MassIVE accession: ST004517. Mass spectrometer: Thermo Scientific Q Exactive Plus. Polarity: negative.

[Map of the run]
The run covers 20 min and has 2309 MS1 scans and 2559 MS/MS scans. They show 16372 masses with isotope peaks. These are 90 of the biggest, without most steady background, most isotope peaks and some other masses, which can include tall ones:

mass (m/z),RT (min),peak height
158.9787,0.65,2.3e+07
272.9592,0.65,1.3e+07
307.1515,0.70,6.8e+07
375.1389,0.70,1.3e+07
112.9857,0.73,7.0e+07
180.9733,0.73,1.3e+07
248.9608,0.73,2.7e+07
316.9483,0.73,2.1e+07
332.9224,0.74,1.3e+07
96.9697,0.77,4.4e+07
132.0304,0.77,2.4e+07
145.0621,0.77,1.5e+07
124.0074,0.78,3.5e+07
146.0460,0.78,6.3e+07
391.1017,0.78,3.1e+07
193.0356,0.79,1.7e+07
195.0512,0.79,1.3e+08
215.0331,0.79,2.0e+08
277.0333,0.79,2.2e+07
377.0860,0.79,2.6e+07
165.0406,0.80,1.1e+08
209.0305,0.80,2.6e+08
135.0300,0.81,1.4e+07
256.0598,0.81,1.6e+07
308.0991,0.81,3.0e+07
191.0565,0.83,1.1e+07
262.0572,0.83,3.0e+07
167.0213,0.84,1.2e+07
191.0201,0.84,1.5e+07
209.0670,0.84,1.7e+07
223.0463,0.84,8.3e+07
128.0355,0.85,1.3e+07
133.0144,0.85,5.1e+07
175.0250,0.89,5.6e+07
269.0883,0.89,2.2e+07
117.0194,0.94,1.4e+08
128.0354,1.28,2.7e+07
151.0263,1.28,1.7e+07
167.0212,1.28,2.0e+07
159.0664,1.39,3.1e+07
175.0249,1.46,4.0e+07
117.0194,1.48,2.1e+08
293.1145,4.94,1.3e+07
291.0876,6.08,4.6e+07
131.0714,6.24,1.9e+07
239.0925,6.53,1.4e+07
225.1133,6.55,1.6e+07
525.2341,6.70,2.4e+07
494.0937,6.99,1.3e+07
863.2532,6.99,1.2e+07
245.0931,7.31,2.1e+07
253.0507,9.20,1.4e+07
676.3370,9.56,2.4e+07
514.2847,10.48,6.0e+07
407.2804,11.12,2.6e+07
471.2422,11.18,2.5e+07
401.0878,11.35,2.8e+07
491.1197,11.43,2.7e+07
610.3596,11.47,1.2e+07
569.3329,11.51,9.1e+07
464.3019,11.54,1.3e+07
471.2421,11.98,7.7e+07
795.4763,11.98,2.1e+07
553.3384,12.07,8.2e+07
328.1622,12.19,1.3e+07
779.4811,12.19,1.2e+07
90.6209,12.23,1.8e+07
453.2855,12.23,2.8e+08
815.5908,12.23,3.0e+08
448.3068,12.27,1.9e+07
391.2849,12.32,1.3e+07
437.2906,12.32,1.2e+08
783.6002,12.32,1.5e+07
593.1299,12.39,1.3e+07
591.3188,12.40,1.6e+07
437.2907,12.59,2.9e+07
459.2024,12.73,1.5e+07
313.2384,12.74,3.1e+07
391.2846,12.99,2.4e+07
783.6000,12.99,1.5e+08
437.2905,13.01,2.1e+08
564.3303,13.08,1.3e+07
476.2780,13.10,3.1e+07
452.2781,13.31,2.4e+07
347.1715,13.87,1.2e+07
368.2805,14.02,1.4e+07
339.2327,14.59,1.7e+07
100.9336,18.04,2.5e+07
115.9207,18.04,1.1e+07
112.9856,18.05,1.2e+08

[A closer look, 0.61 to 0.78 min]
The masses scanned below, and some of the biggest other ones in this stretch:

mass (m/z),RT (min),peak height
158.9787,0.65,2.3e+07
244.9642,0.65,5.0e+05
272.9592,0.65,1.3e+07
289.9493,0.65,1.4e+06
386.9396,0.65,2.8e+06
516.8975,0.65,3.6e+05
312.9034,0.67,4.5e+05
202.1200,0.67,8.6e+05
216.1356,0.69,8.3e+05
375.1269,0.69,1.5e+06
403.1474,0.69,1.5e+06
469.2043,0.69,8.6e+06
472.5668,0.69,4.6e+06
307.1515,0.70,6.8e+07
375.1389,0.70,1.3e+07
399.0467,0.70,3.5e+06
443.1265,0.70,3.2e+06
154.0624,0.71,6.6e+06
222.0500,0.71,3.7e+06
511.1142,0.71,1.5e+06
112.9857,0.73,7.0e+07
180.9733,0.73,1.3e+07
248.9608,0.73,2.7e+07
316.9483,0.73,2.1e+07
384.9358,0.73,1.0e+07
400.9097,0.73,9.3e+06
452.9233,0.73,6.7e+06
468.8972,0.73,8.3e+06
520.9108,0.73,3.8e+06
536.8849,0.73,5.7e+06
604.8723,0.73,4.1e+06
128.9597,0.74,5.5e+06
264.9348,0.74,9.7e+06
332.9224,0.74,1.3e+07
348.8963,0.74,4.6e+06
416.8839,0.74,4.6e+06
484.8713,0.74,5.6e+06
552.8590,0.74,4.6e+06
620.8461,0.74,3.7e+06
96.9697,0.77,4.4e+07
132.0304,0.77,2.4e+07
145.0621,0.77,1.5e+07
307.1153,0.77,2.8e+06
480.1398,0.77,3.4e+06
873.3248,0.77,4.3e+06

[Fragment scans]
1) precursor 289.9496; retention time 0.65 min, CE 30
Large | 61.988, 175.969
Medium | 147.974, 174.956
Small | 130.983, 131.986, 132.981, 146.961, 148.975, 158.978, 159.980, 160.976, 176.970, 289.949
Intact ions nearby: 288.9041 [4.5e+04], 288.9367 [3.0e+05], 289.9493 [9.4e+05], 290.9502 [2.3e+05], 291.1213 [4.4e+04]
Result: Likely inorganic or metal-containing ion.

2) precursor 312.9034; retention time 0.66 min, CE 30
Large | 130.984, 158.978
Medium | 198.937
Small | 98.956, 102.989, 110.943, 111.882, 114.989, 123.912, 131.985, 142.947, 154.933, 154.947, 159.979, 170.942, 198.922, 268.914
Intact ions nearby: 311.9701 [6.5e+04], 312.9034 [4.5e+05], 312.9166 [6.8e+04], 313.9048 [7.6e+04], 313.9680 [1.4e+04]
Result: Likely inorganic or metal-containing ion.

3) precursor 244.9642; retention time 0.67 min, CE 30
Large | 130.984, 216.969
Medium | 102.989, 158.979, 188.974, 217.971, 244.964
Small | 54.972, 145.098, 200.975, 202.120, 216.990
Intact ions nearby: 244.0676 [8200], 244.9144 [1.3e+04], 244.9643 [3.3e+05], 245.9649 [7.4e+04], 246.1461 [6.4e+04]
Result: Likely inorganic or metal-containing ion.

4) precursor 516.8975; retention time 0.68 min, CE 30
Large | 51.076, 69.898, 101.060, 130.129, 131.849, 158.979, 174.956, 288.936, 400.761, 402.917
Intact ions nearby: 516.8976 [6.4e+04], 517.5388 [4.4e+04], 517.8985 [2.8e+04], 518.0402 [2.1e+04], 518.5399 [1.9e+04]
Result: Likely inorganic or metal-containing ion.

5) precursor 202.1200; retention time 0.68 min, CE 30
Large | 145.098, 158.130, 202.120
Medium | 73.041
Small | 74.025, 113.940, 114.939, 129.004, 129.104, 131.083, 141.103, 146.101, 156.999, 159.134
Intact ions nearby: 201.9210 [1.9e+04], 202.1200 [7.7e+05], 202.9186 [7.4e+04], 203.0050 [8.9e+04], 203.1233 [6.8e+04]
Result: [M-H]- of C8H17N3O3; probably GK dipeptide, NCCCCC(NC(=O)CN)C(=O)O or a near isomer. Likely class: Carboxylic acids and derivatives.
Peaks: 202.120 = C8H16N3O3- precursor | 158.130 = C7H16N3O- | 145.098 = C6H13N2O2- | 131.083 = C5H11N2O2- | 74.025 = C2H4NO2- | 73.041 = C2H5N2O-

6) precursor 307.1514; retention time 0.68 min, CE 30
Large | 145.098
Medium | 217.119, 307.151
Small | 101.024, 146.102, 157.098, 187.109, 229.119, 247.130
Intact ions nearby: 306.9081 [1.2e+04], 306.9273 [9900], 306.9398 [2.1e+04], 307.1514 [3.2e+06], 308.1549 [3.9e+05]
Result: The ion is C12H23N2O7-. Likely class: Carboxylic acids and derivatives.
Peaks: 307.151 = C12H23N2O7- precursor | 217.119 = C9H17N2O4- | 187.109 = C8H15N2O3- | 145.098 = C6H13N2O2- | 101.024 = C4H5O3-

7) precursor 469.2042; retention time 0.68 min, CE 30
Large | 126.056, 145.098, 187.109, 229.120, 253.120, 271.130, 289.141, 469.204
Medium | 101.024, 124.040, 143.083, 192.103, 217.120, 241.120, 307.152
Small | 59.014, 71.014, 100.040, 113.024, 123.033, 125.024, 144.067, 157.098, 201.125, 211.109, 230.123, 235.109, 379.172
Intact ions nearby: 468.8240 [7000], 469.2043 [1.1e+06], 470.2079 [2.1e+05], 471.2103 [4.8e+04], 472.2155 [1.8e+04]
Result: The ion is C18H33N2O12-.
Peaks: 469.204 = C18H33N2O12- precursor | 379.172 = C15H27N2O9- | 307.152 = C12H23N2O7- | 289.141 = C12H21N2O6- | 271.130 = C12H19N2O5- | 253.120 = C12H17N2O4- | 241.120 = C11H17N2O4- | 235.109 = C12H15N2O3- | 229.120 = C10H17N2O4- | 217.120 = C9H17N2O4- | 211.109 = C10H15N2O3- | 201.125 = C9H17N2O3- | 192.103 = C11H14NO2- | 187.109 = C8H15N2O3- | 157.098 = C7H13N2O2- | 145.098 = C6H13N2O2- | 144.067 = C6H10NO3- | 143.083 = C6H11N2O2- | 126.056 = C6H8NO2- | 125.024 = C6H5O3- | 124.040 = C6H6NO2- | 101.024 = C4H5O3- | 100.040 = C4H6NO2- | 71.014 = C3H3O2- | 59.014 = C2H3O2-

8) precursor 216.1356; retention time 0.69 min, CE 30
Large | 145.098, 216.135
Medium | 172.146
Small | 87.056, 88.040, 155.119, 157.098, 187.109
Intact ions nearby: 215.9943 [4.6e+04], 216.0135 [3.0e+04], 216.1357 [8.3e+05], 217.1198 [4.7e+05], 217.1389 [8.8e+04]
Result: [M-H]- of C9H19N3O3; probably Ala-Lys, CC(N)C(=O)NC(CCCCN)C(=O)O or a near isomer. Likely class: Carboxylic acids and derivatives.
Peaks: 216.135 = C9H18N3O3- precursor | 172.146 = C8H18N3O- | 157.098 = C7H13N2O2- | 145.098 = C6H13N2O2- | 88.040 = C3H6NO2-

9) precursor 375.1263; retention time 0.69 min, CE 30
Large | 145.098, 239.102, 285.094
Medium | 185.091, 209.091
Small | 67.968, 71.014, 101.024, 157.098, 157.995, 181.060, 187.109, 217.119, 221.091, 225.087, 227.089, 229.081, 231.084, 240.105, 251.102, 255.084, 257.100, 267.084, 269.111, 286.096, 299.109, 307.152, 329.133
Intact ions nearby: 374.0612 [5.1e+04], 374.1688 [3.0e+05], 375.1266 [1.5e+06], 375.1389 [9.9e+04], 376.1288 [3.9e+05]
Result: Not annotated.

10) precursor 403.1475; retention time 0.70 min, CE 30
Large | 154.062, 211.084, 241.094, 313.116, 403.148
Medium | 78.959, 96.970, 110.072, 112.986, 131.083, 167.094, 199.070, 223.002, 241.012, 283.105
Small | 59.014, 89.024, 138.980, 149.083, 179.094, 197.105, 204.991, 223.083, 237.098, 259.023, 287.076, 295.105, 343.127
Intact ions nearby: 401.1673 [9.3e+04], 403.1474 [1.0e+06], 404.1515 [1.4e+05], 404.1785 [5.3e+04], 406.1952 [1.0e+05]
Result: Best ion formula, uncertain: C15H23N4O9-.
Peaks: 403.148 = C15H23N4O9- precursor | 313.116 = C12H17N4O6- | 283.105 = C11H15N4O5- | 241.094 = C9H13N4O4- | 237.098 = C9H17O7- | 211.084 = C8H11N4O3- | 179.094 = C8H11N4O- | 167.094 = C7H11N4O- | 154.062 = C6H8N3O2- | 131.083 = C5H11N2O2- | 110.072 = C5H8N3- | 89.024 = C3H5O3- | 59.014 = C2H3O2-

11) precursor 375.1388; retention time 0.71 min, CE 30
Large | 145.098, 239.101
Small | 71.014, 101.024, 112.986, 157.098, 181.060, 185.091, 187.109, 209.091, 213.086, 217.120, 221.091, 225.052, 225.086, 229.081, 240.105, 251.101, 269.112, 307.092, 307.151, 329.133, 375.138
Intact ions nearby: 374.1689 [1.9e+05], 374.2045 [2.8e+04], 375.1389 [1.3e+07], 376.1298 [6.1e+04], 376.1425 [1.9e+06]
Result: The ion is C13H24N2NaO9-. Likely class: Carboxylic acids and derivatives. Another ion of the same compound would help confirm this.
Peaks: 375.138 = C13H24N2NaO9- precursor | 329.133 = C12H22N2NaO7- | 307.151 = C12H23N2O7- | 251.101 = C10H16N2NaO4- | 239.101 = C9H16N2NaO4- | 225.086 = C8H14N2NaO4- | 221.091 = C9H14N2NaO3- | 209.091 = C8H14N2NaO3- | 185.091 = C6H14N2NaO3- | 181.060 = C6H10N2NaO3- | 145.098 = C6H13N2O2- | 71.014 = C3H3O2-

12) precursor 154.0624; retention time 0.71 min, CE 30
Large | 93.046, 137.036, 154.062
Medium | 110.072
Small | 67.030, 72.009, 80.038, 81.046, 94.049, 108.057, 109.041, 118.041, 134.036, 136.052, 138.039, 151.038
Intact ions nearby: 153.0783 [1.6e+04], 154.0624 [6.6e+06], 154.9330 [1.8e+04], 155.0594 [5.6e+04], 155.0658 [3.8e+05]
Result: Putatively histidine (C6H9N3O2, [M-H]-): NC(Cc1c[nH]cn1)C(=O)O. Compound class: Carboxylic acids and derivatives.
Peaks: 154.062 = C6H8N3O2- precursor | 137.036 = C6H5N2O2- | 136.052 = C6H6N3O- | 118.041 = C6H4N3- | 110.072 = C5H8N3- | 109.041 = C5H5N2O- | 108.057 = C5H6N3- | 93.046 = C5H5N2- | 81.046 = C4H5N2- | 72.009 = C2H2NO2- | 67.030 = C3H3N2-

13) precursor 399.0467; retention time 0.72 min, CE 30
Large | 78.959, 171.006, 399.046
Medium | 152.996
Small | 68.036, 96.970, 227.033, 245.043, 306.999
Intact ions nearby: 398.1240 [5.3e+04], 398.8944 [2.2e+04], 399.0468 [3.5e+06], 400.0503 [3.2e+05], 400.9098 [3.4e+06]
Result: [M-H]- of C9H22O13P2; best candidate, uncertain: bis(glycerophospho)glycerol, O=P(O)(OCC(O)CO)OCC(O)COP(=O)(O)OCC(O)CO.
Possible structures for C9H22O13P2 [M-H]- (probability): bis(glycerophospho)glycerol, O=P(O)(OCC(O)CO)OCC(O)COP(=O)(O)OCC(O)CO (68%) | O=P(O)(OCC(O)CO)OP(=O)(OCC(O)CO)OCC(O)CO (6%) | other (26%)
Peaks: 399.046 = C9H21O13P2- precursor | 245.043 = C6H14O8P- | 227.033 = C6H12O7P- | 171.006 = C3H8O6P- | 152.996 = C3H6O5P- | 78.959 = O3P-

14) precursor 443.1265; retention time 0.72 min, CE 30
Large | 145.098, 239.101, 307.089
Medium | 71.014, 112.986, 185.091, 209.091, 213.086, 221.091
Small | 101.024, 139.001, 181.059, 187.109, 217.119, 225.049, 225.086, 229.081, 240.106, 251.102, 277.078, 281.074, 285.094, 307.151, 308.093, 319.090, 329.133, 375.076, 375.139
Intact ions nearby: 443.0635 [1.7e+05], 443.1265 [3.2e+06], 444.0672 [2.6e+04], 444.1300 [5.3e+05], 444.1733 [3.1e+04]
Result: Not annotated.

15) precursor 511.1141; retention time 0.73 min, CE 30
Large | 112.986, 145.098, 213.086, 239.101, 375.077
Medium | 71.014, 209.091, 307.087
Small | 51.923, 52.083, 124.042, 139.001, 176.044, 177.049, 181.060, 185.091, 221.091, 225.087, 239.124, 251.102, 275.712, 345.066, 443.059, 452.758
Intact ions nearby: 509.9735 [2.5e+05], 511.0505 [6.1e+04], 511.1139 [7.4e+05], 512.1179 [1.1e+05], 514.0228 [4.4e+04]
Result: Unassigned.

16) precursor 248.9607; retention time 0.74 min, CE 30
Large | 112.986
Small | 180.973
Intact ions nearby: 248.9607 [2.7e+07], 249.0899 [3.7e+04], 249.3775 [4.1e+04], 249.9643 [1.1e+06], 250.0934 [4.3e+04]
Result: Likely inorganic or metal-containing ion. This scan alone may not settle the call.

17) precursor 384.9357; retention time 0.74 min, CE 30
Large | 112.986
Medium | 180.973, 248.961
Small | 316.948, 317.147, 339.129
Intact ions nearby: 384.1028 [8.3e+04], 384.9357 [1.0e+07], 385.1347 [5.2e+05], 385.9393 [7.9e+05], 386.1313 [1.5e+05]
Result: Reads as salt cluster ion (C6O6F9Na2-).

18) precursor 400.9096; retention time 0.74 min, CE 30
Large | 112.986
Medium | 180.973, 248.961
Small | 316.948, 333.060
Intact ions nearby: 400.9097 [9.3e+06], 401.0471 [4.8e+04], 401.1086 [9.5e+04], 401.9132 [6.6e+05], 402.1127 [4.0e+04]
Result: Reads as salt cluster ion (C6O6F9NaK-).

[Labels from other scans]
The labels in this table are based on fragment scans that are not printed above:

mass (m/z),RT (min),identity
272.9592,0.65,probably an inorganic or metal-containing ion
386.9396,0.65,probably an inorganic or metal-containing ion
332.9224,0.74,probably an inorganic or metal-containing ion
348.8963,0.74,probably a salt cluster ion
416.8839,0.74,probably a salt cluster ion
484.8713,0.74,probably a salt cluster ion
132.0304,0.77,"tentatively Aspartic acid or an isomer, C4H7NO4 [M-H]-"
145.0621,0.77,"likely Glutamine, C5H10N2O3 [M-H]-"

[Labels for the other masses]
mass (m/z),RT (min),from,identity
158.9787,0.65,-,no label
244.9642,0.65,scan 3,probably an inorganic or metal-containing ion
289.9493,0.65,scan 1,probably an inorganic or metal-containing ion
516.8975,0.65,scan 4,probably an inorganic or metal-containing ion
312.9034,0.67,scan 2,probably an inorganic or metal-containing ion
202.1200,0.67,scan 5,"likely GK dipeptide or an isomer, C8H17N3O3 [M-H]-"
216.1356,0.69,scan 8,"likely Ala-Lys or an isomer, C9H19N3O3 [M-H]-"
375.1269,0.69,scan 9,no label
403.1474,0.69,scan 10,tentatively C15H23N4O9-
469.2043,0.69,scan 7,C18H33N2O12-
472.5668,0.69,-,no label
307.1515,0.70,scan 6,C12H23N2O7-
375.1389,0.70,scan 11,probably C13H24N2NaO9-
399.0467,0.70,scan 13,"tentatively bis(glycerophospho)glycerol, C9H22O13P2 [M-H]-"
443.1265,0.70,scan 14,no label
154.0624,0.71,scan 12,"putatively histidine, C6H9N3O2 [M-H]-"
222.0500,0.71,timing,probably [M-H+HCOONa]- of the molecule that gives 154.0624 (putatively histidine)
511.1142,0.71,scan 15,no label
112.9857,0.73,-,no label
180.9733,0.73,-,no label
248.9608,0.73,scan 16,probably an inorganic or metal-containing ion
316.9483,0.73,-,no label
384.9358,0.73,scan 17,probably a salt cluster ion
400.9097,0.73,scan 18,probably a salt cluster ion
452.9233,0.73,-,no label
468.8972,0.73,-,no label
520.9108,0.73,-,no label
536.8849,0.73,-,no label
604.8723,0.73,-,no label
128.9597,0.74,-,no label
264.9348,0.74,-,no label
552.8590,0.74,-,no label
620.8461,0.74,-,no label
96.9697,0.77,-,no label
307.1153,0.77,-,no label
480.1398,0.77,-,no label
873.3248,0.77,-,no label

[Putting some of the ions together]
- At 0.71 min, 2 masses probably come from one molecule, putatively histidine (C6H9N3O2): 154.0624 [M-H]- and 222.0500 [M-H+HCOONa]-.